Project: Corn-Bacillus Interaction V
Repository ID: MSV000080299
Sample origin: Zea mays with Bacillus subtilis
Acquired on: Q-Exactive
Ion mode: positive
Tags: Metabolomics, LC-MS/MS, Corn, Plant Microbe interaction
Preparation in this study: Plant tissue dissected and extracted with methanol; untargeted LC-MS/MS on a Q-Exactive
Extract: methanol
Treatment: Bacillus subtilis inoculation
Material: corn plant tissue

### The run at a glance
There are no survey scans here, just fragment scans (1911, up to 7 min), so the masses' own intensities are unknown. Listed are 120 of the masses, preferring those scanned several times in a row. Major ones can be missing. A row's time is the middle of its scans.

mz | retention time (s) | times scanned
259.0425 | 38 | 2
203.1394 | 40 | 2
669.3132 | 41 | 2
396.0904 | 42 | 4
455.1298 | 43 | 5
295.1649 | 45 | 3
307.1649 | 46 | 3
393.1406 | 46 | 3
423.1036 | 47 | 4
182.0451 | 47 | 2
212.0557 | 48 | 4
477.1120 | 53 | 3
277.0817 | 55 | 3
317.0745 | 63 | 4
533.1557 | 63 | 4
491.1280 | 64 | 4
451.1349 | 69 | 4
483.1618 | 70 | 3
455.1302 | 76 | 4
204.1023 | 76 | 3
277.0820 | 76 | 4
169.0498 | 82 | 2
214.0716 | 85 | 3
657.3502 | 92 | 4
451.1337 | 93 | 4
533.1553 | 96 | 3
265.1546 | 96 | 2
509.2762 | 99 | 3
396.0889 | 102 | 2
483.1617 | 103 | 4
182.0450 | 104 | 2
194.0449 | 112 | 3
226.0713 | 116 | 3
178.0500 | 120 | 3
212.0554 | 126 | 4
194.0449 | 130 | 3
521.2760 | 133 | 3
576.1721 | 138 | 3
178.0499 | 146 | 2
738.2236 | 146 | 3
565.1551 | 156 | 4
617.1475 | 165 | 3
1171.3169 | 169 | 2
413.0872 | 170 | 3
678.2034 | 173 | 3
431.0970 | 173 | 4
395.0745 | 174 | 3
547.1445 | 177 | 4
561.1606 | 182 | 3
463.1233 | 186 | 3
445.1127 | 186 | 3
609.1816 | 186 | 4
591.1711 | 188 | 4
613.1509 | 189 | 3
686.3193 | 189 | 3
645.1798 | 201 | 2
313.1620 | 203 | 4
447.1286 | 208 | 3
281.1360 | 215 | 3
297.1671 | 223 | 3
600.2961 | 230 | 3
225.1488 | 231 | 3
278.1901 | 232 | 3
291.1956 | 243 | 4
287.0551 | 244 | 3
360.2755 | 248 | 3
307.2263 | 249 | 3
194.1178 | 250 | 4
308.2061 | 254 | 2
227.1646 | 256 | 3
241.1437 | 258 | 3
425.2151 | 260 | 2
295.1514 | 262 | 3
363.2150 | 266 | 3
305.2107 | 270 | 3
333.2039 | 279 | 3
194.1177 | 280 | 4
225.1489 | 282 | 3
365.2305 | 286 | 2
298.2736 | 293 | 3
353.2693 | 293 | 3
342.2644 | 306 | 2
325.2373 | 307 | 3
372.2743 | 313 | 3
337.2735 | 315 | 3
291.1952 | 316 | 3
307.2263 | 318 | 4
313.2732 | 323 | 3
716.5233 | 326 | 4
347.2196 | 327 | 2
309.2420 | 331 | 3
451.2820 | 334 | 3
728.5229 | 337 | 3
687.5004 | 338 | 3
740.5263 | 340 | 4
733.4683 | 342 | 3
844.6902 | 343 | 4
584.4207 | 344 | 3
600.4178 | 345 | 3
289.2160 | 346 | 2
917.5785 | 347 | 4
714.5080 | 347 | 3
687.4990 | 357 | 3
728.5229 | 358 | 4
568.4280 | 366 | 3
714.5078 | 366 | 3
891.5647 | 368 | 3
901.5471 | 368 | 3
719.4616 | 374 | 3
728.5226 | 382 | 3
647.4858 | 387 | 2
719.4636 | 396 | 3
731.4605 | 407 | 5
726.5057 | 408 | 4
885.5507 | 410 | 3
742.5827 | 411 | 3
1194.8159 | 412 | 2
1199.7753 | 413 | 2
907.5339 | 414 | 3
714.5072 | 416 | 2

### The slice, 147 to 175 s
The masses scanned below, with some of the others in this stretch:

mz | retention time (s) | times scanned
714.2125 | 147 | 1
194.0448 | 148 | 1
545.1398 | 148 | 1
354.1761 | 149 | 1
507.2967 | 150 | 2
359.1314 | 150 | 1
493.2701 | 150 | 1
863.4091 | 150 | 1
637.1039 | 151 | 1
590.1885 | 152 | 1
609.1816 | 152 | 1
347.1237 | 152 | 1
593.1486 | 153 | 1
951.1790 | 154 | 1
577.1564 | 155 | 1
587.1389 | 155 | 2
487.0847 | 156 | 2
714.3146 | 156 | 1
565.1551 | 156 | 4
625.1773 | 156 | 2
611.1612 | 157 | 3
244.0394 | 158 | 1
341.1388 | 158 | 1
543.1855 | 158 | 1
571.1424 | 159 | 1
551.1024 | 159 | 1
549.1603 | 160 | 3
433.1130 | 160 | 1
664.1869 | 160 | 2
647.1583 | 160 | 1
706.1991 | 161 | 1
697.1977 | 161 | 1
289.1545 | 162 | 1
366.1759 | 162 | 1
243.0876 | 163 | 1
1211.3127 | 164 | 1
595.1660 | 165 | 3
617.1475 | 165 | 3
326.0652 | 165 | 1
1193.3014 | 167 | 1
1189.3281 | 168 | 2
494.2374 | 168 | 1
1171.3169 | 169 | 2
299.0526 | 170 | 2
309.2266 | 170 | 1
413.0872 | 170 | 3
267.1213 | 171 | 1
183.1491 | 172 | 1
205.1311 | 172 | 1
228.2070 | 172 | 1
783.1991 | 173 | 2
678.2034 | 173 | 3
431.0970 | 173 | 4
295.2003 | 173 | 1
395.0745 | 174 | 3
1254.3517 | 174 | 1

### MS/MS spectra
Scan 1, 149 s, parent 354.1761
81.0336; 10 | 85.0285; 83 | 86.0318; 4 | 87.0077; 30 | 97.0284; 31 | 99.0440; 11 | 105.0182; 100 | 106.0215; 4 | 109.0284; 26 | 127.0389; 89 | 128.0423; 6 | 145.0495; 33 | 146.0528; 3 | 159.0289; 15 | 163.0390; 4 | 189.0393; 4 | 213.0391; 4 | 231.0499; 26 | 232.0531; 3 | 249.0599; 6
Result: C14H28NO9+; most likely C14H24O9 as [M+NH4]+. No structure assigned. Confidence 1.00.
Peak formulas, by exact mass:
- m/z 81.0336 C5H5O+
- m/z 85.0285 C4H5O2+
- m/z 87.0077 C3H3O3+
- m/z 97.0284 C5H5O2+
- m/z 99.0440 C5H7O2+
- m/z 105.0182 C3H5O4+
- m/z 109.0284 C6H5O2+
- m/z 127.0389 C6H7O3+
- m/z 145.0495 C6H9O4+
- m/z 159.0289 C6H7O5+
Ranked candidates for C14H24O9 [M+NH4]+:
- CC(C)CCOC1OC(COC(=O)CC(=O)O)C(O)C(O)C1O (in silico) (0.07)
- CCCCCOC1OC(COC(=O)CC(=O)O)C(O)C(O)C1O (in silico) (0.05)
- other (0.88)

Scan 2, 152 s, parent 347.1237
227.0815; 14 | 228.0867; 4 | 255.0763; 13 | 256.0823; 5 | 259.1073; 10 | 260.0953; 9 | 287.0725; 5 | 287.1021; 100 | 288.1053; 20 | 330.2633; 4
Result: C17H19N2O6+; most likely C17H18N2O6 as [M+H]+. No structure assigned. Confidence 0.96.
Peak formulas, by exact mass:
- m/z 227.0815 C13H11N2O2+
- m/z 255.0763 C14H11N2O3+ (loss of C3H8O3)
- m/z 259.1073 C14H15N2O3+ (loss of C3H4O3)
- m/z 287.1021 C15H15N2O4+ (loss of C2H4O2)

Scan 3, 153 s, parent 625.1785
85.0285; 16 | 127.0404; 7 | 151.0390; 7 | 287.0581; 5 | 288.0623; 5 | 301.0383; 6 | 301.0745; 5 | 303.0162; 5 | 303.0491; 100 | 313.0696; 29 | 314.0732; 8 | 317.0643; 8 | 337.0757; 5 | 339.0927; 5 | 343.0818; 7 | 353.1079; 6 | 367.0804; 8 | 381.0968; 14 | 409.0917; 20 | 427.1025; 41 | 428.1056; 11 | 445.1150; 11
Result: Ion formula C28H33O16+; adduct and structure open. Confidence 0.99.
Peak formulas, by exact mass:
- m/z 85.0285 C4H5O2+
- m/z 151.0390 C8H7O3+
- m/z 303.0491 C15H11O7+
- m/z 313.0696 C17H13O6+
- m/z 337.0757 C12H17O11+
- m/z 339.0927 C12H19O11+
- m/z 343.0818 C18H15O7+
- m/z 353.1079 C13H21O11+
- m/z 367.0804 C20H15O7+
- m/z 381.0968 C21H17O7+
- m/z 427.1025 C22H19O9+
- m/z 445.1150 C22H21O10+

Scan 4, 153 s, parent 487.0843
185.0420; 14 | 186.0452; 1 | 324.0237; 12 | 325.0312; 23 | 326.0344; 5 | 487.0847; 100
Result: Ion formula C21H20NaO12+; adduct and structure open. Confidence 1.00. Likely class: Flavonoids.
Peak formulas, by exact mass:
- m/z 185.0420 C6H10NaO5+
- m/z 324.0237 C15H9NaO7+•
- m/z 325.0312 C15H10NaO7+
- m/z 487.0847 precursor

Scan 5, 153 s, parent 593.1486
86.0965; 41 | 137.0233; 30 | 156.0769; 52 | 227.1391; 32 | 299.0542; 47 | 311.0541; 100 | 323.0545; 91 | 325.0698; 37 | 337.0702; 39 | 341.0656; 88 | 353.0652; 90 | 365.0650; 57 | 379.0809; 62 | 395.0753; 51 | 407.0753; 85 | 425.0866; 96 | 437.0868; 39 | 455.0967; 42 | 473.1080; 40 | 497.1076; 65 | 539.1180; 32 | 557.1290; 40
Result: Neutral losses: 2 H2O to 557.1290, 3 H2O to 539.1180. Small ions: 156.0769 C6H10N3O2+, 86.0965 C5H12N+. Possible markers: 86.0965 (leucine or isoleucine immonium). Formula: undetermined. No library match.

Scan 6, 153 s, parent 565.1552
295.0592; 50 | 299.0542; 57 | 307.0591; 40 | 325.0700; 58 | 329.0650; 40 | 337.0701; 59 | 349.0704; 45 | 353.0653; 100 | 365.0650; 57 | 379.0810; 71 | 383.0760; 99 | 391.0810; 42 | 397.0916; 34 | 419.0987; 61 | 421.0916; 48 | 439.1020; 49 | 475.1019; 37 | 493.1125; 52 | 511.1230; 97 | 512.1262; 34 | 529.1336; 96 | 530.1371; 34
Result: C26H29O14+; most likely C26H28O14 as [M+H]+. No structure assigned. Confidence 1.00.
Peak formulas, by exact mass:
- m/z 295.0592 C17H11O5+
- m/z 299.0542 C16H11O6+
- m/z 307.0591 C18H11O5+
- m/z 325.0700 C18H13O6+
- m/z 329.0650 C17H13O7+
- m/z 337.0701 C19H13O6+
- m/z 353.0653 C19H13O7+
- m/z 383.0760 C20H15O8+
- m/z 397.0916 C21H17O8+
- m/z 419.0987 C20H19O10+
- m/z 421.0916 C23H17O8+
- m/z 439.1020 C23H19O9+
- m/z 475.1019 C26H19O9+
- m/z 493.1125 C26H21O10+
- m/z 511.1230 C26H23O11+ (loss of 3 H2O)
- m/z 529.1336 C26H25O12+ (loss of 2 H2O)

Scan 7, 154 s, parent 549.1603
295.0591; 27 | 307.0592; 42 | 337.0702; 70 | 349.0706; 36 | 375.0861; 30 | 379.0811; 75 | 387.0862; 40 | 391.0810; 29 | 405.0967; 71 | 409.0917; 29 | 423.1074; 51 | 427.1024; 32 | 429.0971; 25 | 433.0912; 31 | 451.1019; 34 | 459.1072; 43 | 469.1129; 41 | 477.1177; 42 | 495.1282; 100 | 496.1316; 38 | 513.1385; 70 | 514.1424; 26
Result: C26H29O13+; most likely C26H28O13 as [M+H]+. No structure assigned. Confidence 0.99.
Peak formulas, by exact mass:
- m/z 295.0591 C17H11O5+
- m/z 307.0592 C18H11O5+
- m/z 337.0702 C19H13O6+
- m/z 387.0862 C23H15O6+
- m/z 405.0967 C23H17O7+
- m/z 423.1074 C23H19O8+
- m/z 427.1024 C22H19O9+
- m/z 429.0971 C25H17O7+
- m/z 433.0912 C24H17O8+
- m/z 451.1019 C24H19O9+
- m/z 459.1072 C26H19O8+
- m/z 469.1129 C24H21O10+
- m/z 477.1177 C26H21O9+
- m/z 495.1282 C26H23O10+ (loss of 3 H2O)
- m/z 513.1385 C26H25O11+ (loss of 2 H2O)
Ranked candidates for C26H28O13 [M+H]+:
- CC1OC(c2c(O)c(C3OCC(O)C(O)C3O)c3oc(-c4ccc(O)cc4)cc(=O)c3c2O)C(O)C(O)C1O (in silico) (0.08)
- CC1OC(c2c(O)c(C3OCC(O)C(O)C3O)c(O)c3c(=O)cc(-c4ccc(O)cc4)oc23)C(O)C(O)C1O (in silico) (0.04)
- other (0.88)

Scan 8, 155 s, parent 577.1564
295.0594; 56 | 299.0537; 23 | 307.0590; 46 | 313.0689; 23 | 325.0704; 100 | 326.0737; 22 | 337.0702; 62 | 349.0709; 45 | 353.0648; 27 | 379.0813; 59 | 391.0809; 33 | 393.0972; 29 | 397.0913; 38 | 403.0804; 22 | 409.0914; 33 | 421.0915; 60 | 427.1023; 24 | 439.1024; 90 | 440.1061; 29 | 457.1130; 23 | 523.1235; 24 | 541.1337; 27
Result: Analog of 5,7-dihydroxy-3-(4-hydroxyphenyl)-6,8-bis[3,4,5-trihydroxy-6-(hydroxymethyl)oxan-2-yl]chromen-4-one (O=c1c(-c2ccc(O)cc2)coc2c(C3OC(CO)C(O)C(O)C3O)c(O)c(C3OC(CO)C(O)C(O)C3O)c(O)c12); mass difference -18.0106, -H2O. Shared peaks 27, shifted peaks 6. That gives C27H29O14+. Treat the relationship as a lead only.
Peak formulas, by exact mass:
- m/z 295.0594 C17H11O5+
- m/z 307.0590 C18H11O5+
- m/z 325.0704 C18H13O6+
- m/z 337.0702 C19H13O6+
- m/z 349.0709 C20H13O6+
- m/z 379.0813 C21H15O7+
- m/z 409.0914 C22H17O8+
- m/z 427.1023 C22H19O9+
- m/z 439.1024 C23H19O9+
- m/z 457.1130 C23H21O10+
- m/z 523.1235 C27H23O11+ (loss of 3 H2O)
- m/z 541.1337 C27H25O12+ (loss of 2 H2O)

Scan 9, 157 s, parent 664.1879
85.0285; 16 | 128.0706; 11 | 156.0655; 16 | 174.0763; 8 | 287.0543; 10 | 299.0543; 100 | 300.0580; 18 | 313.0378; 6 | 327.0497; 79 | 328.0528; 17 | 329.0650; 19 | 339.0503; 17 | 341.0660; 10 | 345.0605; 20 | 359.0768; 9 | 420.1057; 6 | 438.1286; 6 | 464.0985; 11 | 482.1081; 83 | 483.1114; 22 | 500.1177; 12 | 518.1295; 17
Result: C30H34NO16+; most likely C30H33NO16 as [M+H]+. No structure assigned. Confidence 0.96.
Peak formulas, by exact mass:
- m/z 85.0285 C4H5O2+
- m/z 128.0706 C6H10NO2+
- m/z 156.0655 C7H10NO3+
- m/z 174.0763 C7H12NO4+
- m/z 287.0543 C15H11O6+
- m/z 299.0543 C16H11O6+
- m/z 327.0497 C17H11O7+
- m/z 329.0650 C17H13O7+
- m/z 339.0503 C18H11O7+
- m/z 341.0660 C18H13O7+
- m/z 345.0605 C17H13O8+
- m/z 359.0768 C18H15O8+
- m/z 482.1081 C24H20NO10+
- m/z 500.1177 C24H22NO11+
- m/z 518.1295 C24H24NO12+

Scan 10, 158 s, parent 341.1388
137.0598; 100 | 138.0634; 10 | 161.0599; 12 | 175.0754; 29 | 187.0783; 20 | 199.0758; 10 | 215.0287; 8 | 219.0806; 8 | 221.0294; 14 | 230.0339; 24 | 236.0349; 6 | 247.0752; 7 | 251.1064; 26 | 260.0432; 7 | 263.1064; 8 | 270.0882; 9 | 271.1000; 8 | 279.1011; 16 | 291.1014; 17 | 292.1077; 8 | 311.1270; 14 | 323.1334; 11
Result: Ion formula C20H21O5+; adduct and structure open. Confidence 1.00.
Peak formulas, by exact mass:
- m/z 137.0598 C8H9O2+
- m/z 161.0599 C10H9O2+
- m/z 175.0754 C11H11O2+
- m/z 199.0758 C13H11O2+
- m/z 219.0806 C16H11O+
- m/z 247.0752 C17H11O2+
- m/z 251.1064 C17H15O2+ (loss of C3H6O3)
- m/z 263.1064 C18H15O2+ (loss of C2H6O3)
- m/z 279.1011 C18H15O3+ (loss of C2H6O2)
- m/z 291.1014 C19H15O3+
- m/z 311.1270 C19H19O4+ (loss of CH2O)

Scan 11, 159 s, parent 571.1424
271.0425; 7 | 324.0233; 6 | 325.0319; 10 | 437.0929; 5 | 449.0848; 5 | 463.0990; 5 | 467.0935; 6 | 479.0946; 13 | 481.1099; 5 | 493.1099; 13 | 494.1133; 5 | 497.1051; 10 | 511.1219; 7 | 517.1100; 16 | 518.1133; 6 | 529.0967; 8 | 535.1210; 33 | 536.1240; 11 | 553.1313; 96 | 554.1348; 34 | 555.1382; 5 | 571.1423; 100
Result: Appears at about the same time as scan 7, and together they fit one molecule, C26H28O13, as [M+H]+ there and [M+Na]+ here. [M+Na]+ of C26H28O13; a weak lead is Chrysin 6-C-glucoside 8-C-arabinoside, O=c1cc(-c2ccccc2)oc2c(C3OCC(O)C(O)C3O)c(O)c(C3OC(CO)C(O)C(O)C3O)c(O)c12 or something close to it. Confidence 0.60.
Peak formulas, by exact mass:
- m/z 271.0425 C9H12NaO8+
- m/z 325.0319 C15H10NaO7+
- m/z 449.0848 C22H18NaO9+
- m/z 463.0990 C23H20NaO9+
- m/z 467.0935 C22H20NaO10+
- m/z 479.0946 C23H20NaO10+ (loss of C3H8O3)
- m/z 481.1099 C23H22NaO10+ (loss of C3H6O3)
- m/z 493.1099 C24H22NaO10+ (loss of C2H6O3)
- m/z 497.1051 C23H22NaO11+ (loss of C3H6O2)
- m/z 511.1219 C24H24NaO11+ (loss of C2H4O2)
- m/z 529.0967 C23H22NaO13+ (loss of C3H6)
- m/z 553.1313 C26H26NaO12+ (loss of H2O)
- m/z 571.1423 precursor

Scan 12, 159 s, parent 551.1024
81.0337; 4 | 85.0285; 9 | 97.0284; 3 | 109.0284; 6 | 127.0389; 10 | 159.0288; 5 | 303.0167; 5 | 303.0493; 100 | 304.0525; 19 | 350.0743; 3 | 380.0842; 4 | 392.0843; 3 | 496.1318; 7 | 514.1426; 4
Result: C24H23O15+; most likely C24H22O15 as [M+H]+. No structure assigned. Confidence 0.93. Likely class: Flavonoids.
Peak formulas, by exact mass:
- m/z 81.0337 C5H5O+
- m/z 85.0285 C4H5O2+
- m/z 109.0284 C6H5O2+
- m/z 127.0389 C6H7O3+
- m/z 159.0288 C6H7O5+
- m/z 303.0493 C15H11O7+

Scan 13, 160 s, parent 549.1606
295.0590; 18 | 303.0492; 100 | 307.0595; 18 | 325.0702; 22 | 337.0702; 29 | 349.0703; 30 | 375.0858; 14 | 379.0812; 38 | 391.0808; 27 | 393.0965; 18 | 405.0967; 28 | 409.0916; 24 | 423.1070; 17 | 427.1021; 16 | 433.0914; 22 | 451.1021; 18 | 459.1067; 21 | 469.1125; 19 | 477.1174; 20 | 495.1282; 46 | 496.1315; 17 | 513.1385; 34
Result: Comes out with scan 11, and together they fit one molecule, C26H28O13, as [M+Na]+ there and [M+H]+ here. The ion is then C26H29O13+.
Peak formulas, by exact mass:
- m/z 295.0590 C17H11O5+
- m/z 303.0492 C15H11O7+
- m/z 307.0595 C18H11O5+
- m/z 325.0702 C18H13O6+
- m/z 337.0702 C19H13O6+
- m/z 405.0967 C23H17O7+
- m/z 423.1070 C23H19O8+
- m/z 427.1021 C22H19O9+
- m/z 433.0914 C24H17O8+
- m/z 451.1021 C24H19O9+
- m/z 459.1067 C26H19O8+
- m/z 469.1125 C24H21O10+
- m/z 477.1174 C26H21O9+
- m/z 495.1282 C26H23O10+ (loss of 3 H2O)
- m/z 513.1385 C26H25O11+ (loss of 2 H2O)
Ranked candidates for C26H28O13 [M+H]+:
- CC1OC(c2c(O)c(C3OCC(O)C(O)C3O)c3oc(-c4ccc(O)cc4)cc(=O)c3c2O)C(O)C(O)C1O (in silico) (0.06)
- CC1OC(c2c(O)c(C3OCC(O)C(O)C3O)c(O)c3c(=O)cc(-c4ccc(O)cc4)oc23)C(O)C(O)C1O (in silico) (0.04)
- other (0.90)

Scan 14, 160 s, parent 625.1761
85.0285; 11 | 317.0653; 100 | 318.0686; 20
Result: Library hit: isorhamnetin-3-O-rutinoside; C28H32O16; [M+H]+; COc1cc(-c2oc3cc(O)cc(O)c3c(=O)c2OC2OC(COC3OC(C)C(O)C(O)C3O)C(O)C(O)C2O)ccc1O. The isomer Isorhamnetin 3-O-neohesperidoside (COc1cc(-c2oc3cc(O)cc(O)c3c(=O)c2OC2OC(CO)C(O)C(O)C2OC2OC(C)C(O)C(O)C2O)ccc1O) fits about as well.
Peak formulas, by exact mass:
- m/z 85.0285 C4H5O2+
- m/z 317.0653 C16H13O7+

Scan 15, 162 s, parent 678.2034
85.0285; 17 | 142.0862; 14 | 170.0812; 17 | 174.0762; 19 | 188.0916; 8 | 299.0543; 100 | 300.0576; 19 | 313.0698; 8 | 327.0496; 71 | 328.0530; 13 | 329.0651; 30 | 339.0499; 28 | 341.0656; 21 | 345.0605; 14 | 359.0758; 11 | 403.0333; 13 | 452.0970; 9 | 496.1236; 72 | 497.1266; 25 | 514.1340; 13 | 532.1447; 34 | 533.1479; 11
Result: C31H36NO16+; most likely C31H35NO16 as [M+H]+. No structure assigned. Confidence 0.90.
Peak formulas, by exact mass:
- m/z 85.0285 C4H5O2+
- m/z 142.0862 C7H12NO2+
- m/z 170.0812 C8H12NO3+
- m/z 174.0762 C7H12NO4+
- m/z 188.0916 C8H14NO4+
- m/z 299.0543 C16H11O6+
- m/z 313.0698 C17H13O6+
- m/z 327.0496 C17H11O7+
- m/z 329.0651 C17H13O7+
- m/z 339.0499 C18H11O7+
- m/z 341.0656 C18H13O7+
- m/z 345.0605 C17H13O8+
- m/z 359.0758 C18H15O8+
- m/z 452.0970 C23H18NO9+
- m/z 496.1236 C25H22NO10+
- m/z 514.1340 C25H24NO11+
- m/z 532.1447 C25H26NO12+

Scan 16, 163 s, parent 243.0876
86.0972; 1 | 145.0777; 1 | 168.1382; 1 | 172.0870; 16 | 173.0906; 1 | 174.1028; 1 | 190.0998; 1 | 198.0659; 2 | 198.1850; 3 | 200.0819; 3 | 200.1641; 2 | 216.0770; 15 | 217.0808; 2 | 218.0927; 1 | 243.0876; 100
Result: Neutral formula C12H10N4O2 ([M+H]+); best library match lumichrome, SMILES c12nc3cc(C)c(C)cc3nc1c(=O)[nH]c(=O)[nH]2.
Peak formulas, by exact mass:
- m/z 172.0870 C10H10N3+ (loss of C2HNO2)
- m/z 198.0659 C11H8N3O+ (loss of CH3NO)
- m/z 200.0819 C11H10N3O+ (loss of HNCO)
- m/z 216.0770 C11H10N3O2+ (loss of HCN)
- m/z 243.0876 precursor

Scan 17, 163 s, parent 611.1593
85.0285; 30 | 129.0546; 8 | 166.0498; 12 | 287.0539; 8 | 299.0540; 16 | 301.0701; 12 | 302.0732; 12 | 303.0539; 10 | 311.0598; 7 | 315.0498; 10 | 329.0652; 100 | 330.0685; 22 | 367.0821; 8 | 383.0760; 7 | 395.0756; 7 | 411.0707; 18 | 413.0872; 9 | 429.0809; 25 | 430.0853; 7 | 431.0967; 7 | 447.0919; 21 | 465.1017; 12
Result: Ion formula C27H31O16+; adduct and structure open. Confidence 1.00.
Peak formulas, by exact mass:
- m/z 85.0285 C4H5O2+
- m/z 129.0546 C6H9O3+
- m/z 287.0539 C15H11O6+
- m/z 299.0540 C16H11O6+
- m/z 301.0701 C16H13O6+
- m/z 311.0598 C10H15O11+
- m/z 315.0498 C16H11O7+
- m/z 329.0652 C17H13O7+
- m/z 367.0821 C20H15O7+
- m/z 383.0760 C20H15O8+
- m/z 413.0872 C21H17O9+
- m/z 429.0809 C21H17O10+
- m/z 431.0967 C21H19O10+
- m/z 447.0919 C21H19O11+
- m/z 465.1017 C21H21O12+

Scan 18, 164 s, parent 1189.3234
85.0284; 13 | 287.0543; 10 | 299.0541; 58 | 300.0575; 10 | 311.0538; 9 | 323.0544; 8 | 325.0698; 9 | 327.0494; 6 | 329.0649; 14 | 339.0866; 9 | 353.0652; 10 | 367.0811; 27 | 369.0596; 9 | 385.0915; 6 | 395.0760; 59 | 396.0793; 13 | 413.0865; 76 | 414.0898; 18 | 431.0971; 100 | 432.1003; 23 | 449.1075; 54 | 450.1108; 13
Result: Ion formula C54H61O30+; adduct and structure open. Confidence 0.99. Likely class: Flavonoids.
Peak formulas, by exact mass:
- m/z 85.0284 C4H5O2+
- m/z 287.0543 C15H11O6+
- m/z 299.0541 C16H11O6+
- m/z 311.0538 C17H11O6+
- m/z 323.0544 C18H11O6+
- m/z 325.0698 C18H13O6+
- m/z 327.0494 C17H11O7+
- m/z 329.0649 C17H13O7+
- m/z 339.0866 C19H15O6+
- m/z 353.0652 C19H13O7+
- m/z 367.0811 C20H15O7+
- m/z 369.0596 C19H13O8+
- m/z 385.0915 C20H17O8+
- m/z 395.0760 C21H15O8+
- m/z 413.0865 C21H17O9+
- m/z 431.0971 C21H19O10+
- m/z 449.1075 C21H21O11+

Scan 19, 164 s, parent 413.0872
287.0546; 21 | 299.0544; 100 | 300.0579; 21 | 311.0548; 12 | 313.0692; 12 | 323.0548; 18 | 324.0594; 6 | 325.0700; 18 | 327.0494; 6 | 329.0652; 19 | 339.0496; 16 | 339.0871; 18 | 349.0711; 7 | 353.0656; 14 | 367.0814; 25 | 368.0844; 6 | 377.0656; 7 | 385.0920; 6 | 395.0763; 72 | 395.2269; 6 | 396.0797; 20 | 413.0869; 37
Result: Ion formula C21H17O9+; adduct and structure open. Confidence 0.99.
Peak formulas, by exact mass:
- m/z 287.0546 C15H11O6+
- m/z 299.0544 C16H11O6+
- m/z 311.0548 C17H11O6+
- m/z 323.0548 C18H11O6+ (loss of C3H6O3)
- m/z 325.0700 C18H13O6+ (loss of C3H4O3)
- m/z 327.0494 C17H11O7+ (loss of C4H6O2)
- m/z 329.0652 C17H13O7+ (loss of C4H4O2)
- m/z 339.0496 C18H11O7+ (loss of C3H6O2)
- m/z 339.0871 C19H15O6+ (loss of C2H2O3)
- m/z 349.0711 C20H13O6+ (loss of CH2O2 + H2O)
- m/z 353.0656 C19H13O7+ (loss of C2H4O2)
- m/z 367.0814 C20H15O7+ (loss of CH2O2)
- m/z 377.0656 C21H13O7+ (loss of 2 H2O)
- m/z 385.0920 C20H17O8+ (loss of CO)
- m/z 395.0763 C21H15O8+ (loss of H2O)
- m/z 413.0869 precursor

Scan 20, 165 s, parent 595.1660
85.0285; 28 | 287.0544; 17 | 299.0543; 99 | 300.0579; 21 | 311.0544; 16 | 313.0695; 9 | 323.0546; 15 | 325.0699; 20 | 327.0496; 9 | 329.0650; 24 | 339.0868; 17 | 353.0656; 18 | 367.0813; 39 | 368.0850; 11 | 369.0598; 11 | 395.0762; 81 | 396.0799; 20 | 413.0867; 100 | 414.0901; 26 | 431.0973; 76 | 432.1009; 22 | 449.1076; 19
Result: Ion formula C27H31O15+; adduct and structure open. Confidence 1.00.
Peak formulas, by exact mass:
- m/z 85.0285 C4H5O2+
- m/z 287.0544 C15H11O6+
- m/z 299.0543 C16H11O6+
- m/z 311.0544 C17H11O6+
- m/z 313.0695 C17H13O6+
- m/z 323.0546 C18H11O6+
- m/z 325.0699 C18H13O6+
- m/z 327.0496 C17H11O7+
- m/z 329.0650 C17H13O7+
- m/z 339.0868 C19H15O6+
- m/z 353.0656 C19H13O7+
- m/z 367.0813 C20H15O7+
- m/z 369.0598 C19H13O8+
- m/z 413.0867 C21H17O9+
- m/z 431.0973 C21H19O10+
- m/z 449.1076 C21H21O11+

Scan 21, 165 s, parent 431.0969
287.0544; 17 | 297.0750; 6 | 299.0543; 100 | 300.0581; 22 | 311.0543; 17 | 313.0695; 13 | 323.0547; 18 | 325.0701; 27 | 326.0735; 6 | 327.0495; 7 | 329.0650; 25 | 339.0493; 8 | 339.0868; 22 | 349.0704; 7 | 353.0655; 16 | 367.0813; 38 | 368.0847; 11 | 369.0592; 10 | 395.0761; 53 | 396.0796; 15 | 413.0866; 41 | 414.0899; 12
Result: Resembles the [M+H-H2O]+ spectrum of a known compound (O=C1c2c(O)cc(O)cc2OC(c2ccc(O)c(OC3OC(CO)C(O)C(O)C3O)c2)C1O, m/z 449.1078); the precursor differs by -H2O. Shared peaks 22, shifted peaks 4. Ion formula C21H19O10+. Treat the relationship as a lead only.
Peak formulas, by exact mass:
- m/z 287.0544 C15H11O6+
- m/z 297.0750 C17H13O5+
- m/z 299.0543 C16H11O6+
- m/z 311.0543 C17H11O6+
- m/z 313.0695 C17H13O6+
- m/z 325.0701 C18H13O6+
- m/z 327.0495 C17H11O7+
- m/z 329.0650 C17H13O7+
- m/z 339.0868 C19H15O6+ (loss of C2H4O4)
- m/z 349.0704 C20H13O6+
- m/z 353.0655 C19H13O7+ (loss of C2H6O3)
- m/z 367.0813 C20H15O7+ (loss of CH2O2 + H2O)
- m/z 395.0761 C21H15O8+ (loss of 2 H2O)
- m/z 413.0866 C21H17O9+ (loss of H2O)

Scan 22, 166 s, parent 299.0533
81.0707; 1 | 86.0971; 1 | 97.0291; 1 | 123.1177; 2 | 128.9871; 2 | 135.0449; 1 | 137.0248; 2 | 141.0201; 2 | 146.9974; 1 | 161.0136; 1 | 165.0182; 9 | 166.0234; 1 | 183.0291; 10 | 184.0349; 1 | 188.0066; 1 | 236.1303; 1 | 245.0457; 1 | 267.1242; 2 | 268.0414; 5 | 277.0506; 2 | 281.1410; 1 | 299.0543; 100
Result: Tentative composition C14H12NaO6+. This scan alone may not settle the call. Confidence 0.75.
Peak formulas, by exact mass:
- m/z 81.0707 C6H9+
- m/z 97.0291 C5H5O2+
- m/z 135.0449 C8H7O2+
- m/z 165.0182 C8H5O4+
- m/z 183.0291 C8H7O5+
- m/z 245.0457 C13H9O5+ (loss of CH3NaO)
- m/z 299.0543 precursor

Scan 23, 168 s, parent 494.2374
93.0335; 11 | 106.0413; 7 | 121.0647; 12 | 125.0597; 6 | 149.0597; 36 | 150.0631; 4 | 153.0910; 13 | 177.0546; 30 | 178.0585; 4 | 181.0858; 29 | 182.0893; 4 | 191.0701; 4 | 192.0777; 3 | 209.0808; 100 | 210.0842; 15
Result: C25H36NO9+; most likely C25H32O9 as [M+NH4]+. No structure assigned. Confidence 0.99.
Peak formulas, by exact mass:
- m/z 93.0335 C6H5O+
- m/z 121.0647 C8H9O+
- m/z 125.0597 C7H9O2+
- m/z 149.0597 C9H9O2+
- m/z 153.0910 C9H13O2+
- m/z 177.0546 C10H9O3+
- m/z 181.0858 C10H13O3+
- m/z 209.0808 C11H13O4+
Ranked candidates for C25H32O9 [M+NH4]+:
- COc1cc(C(OC(C)=O)C(C)Oc2c(OC)cc(C=CCO)cc2OC)cc(OC)c1OC (0.12)
- other (0.88)

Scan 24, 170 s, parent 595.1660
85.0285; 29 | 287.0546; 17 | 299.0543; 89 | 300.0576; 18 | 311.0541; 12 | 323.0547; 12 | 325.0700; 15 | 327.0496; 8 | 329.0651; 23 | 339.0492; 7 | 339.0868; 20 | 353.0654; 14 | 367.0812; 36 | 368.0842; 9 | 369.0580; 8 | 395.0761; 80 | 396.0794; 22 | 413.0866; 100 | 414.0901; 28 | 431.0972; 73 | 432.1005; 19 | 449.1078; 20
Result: Ion formula C27H31O15+; adduct and structure open. Confidence 1.00.
Peak formulas, by exact mass:
- m/z 85.0285 C4H5O2+
- m/z 287.0546 C15H11O6+
- m/z 299.0543 C16H11O6+
- m/z 311.0541 C17H11O6+
- m/z 323.0547 C18H11O6+
- m/z 325.0700 C18H13O6+
- m/z 327.0496 C17H11O7+
- m/z 329.0651 C17H13O7+
- m/z 339.0492 C18H11O7+
- m/z 339.0868 C19H15O6+
- m/z 353.0654 C19H13O7+
- m/z 367.0812 C20H15O7+
- m/z 413.0866 C21H17O9+
- m/z 431.0972 C21H19O10+
- m/z 449.1078 C21H21O11+

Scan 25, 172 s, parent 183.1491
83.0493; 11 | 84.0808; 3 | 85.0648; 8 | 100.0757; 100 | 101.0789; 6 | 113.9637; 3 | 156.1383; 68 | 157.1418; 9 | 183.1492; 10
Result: C10H19N2O+; most likely C10H18N2O as [M+H]+. No structure assigned. Confidence 0.98.
Peak formulas, by exact mass:
- m/z 83.0493 C5H7O+
- m/z 85.0648 C5H9O+ (loss of C5H10N2)
- m/z 100.0757 C5H10NO+ (loss of C5H9N)
- m/z 156.1383 C9H18NO+ (loss of HCN)
- m/z 183.1492 precursor

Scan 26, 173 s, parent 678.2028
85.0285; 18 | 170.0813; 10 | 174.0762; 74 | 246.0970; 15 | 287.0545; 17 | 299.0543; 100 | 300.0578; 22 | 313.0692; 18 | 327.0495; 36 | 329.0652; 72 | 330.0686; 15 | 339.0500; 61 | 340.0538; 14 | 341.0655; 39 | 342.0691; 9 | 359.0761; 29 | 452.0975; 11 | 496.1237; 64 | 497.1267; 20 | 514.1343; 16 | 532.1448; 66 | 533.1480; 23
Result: C31H36NO16+; most likely C31H35NO16 as [M+H]+. No structure assigned. Confidence 0.92.
Peak formulas, by exact mass:
- m/z 85.0285 C4H5O2+
- m/z 170.0813 C8H12NO3+
- m/z 174.0762 C7H12NO4+
- m/z 246.0970 C10H16NO6+
- m/z 287.0545 C15H11O6+
- m/z 299.0543 C16H11O6+
- m/z 327.0495 C17H11O7+
- m/z 329.0652 C17H13O7+
- m/z 339.0500 C18H11O7+
- m/z 341.0655 C18H13O7+
- m/z 359.0761 C18H15O8+
- m/z 452.0975 C23H18NO9+
- m/z 496.1237 C25H22NO10+
- m/z 514.1343 C25H24NO11+
- m/z 532.1448 C25H26NO12+

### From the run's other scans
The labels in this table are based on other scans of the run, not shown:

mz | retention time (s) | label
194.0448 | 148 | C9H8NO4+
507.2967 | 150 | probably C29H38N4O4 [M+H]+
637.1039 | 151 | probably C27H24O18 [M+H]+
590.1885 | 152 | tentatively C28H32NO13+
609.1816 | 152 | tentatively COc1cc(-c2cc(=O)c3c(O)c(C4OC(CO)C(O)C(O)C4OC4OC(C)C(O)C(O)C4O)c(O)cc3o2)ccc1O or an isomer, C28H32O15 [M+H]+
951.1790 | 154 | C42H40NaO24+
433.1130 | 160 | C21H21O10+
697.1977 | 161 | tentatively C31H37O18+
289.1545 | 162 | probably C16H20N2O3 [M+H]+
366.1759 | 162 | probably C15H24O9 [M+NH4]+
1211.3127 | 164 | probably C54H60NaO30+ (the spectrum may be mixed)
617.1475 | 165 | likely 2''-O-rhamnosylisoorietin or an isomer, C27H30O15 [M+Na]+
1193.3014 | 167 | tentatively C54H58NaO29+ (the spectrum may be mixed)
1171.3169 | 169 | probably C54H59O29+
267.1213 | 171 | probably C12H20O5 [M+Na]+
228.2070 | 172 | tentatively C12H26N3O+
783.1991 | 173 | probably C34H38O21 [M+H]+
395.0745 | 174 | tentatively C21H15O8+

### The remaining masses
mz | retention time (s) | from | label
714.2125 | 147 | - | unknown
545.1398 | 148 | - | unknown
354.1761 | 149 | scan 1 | probably C14H24O9 [M+NH4]+
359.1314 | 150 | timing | probably [M+Na]+ of the molecule that gives 354.1761 (C14H24O9)
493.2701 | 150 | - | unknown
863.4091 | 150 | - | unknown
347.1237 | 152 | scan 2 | probably C17H18N2O6 [M+H]+
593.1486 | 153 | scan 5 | unknown
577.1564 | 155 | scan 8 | C27H29O14+
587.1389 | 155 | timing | probably [M+Na]+ of the molecule that gives 565.1551 (C26H28O14)
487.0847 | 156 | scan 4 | C21H20NaO12+
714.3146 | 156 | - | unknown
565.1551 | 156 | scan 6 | probably C26H28O14 [M+H]+
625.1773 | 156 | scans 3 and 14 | putatively isorhamnetin-3-O-rutinoside or an isomer, C28H32O16 [M+H]+
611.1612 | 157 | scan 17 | C27H31O16+
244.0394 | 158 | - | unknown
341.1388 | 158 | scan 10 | C20H21O5+
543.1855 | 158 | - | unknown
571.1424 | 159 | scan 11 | tentatively Chrysin 6-C-glucoside 8-C-arabinoside or an isomer, C26H28O13 [M+Na]+
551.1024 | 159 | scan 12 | probably C24H22O15 [M+H]+
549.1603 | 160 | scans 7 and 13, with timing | probably [M+H]+ of the molecule that gives 571.1424 (tentatively Chrysin 6-C-glucoside 8-C-arabinoside or an isomer)
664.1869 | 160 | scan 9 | probably C30H33NO16 [M+H]+
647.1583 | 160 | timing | probably [M+Na]+ of the molecule that gives 625.1773 (putatively isorhamnetin-3-O-rutinoside or an isomer)
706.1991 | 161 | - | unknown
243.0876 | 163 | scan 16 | putatively lumichrome, C12H10N4O2 [M+H]+
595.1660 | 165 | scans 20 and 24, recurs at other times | C27H31O15+ (perhaps background, or a peak's tail)
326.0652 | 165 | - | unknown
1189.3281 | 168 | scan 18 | C54H61O30+
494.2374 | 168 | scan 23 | probably C25H32O9 [M+NH4]+
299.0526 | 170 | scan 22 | tentatively C14H12NaO6+
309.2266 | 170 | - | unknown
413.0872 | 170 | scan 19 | C21H17O9+
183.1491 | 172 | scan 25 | probably C10H18N2O [M+H]+
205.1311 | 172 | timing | probably [M+Na]+ of the molecule that gives 183.1491 (C10H18N2O)
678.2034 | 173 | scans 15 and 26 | probably C31H35NO16 [M+H]+
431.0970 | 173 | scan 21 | C21H19O10+
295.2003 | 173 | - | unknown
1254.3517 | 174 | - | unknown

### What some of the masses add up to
- At 149 s, 2 masses probably come from one molecule, C14H24O9: 354.1761 [M+NH4]+ and 359.1314 [M+Na]+.
- At 156 s, 2 masses probably come from one molecule, C26H28O14: 565.1551 [M+H]+ and 587.1389 [M+Na]+.
- At 156 s, 2 masses probably come from one molecule, putatively isorhamnetin-3-O-rutinoside or an isomer (C28H32O16): 625.1773 [M+H]+ and 647.1583 [M+Na]+.
- At 159 s, 2 masses probably come from one molecule, tentatively Chrysin 6-C-glucoside 8-C-arabinoside or an isomer (C26H28O13): 571.1424 [M+Na]+ and 549.1603 [M+H]+.
- At 172 s, 2 masses probably come from one molecule, C10H18N2O: 183.1491 [M+H]+ and 205.1311 [M+Na]+.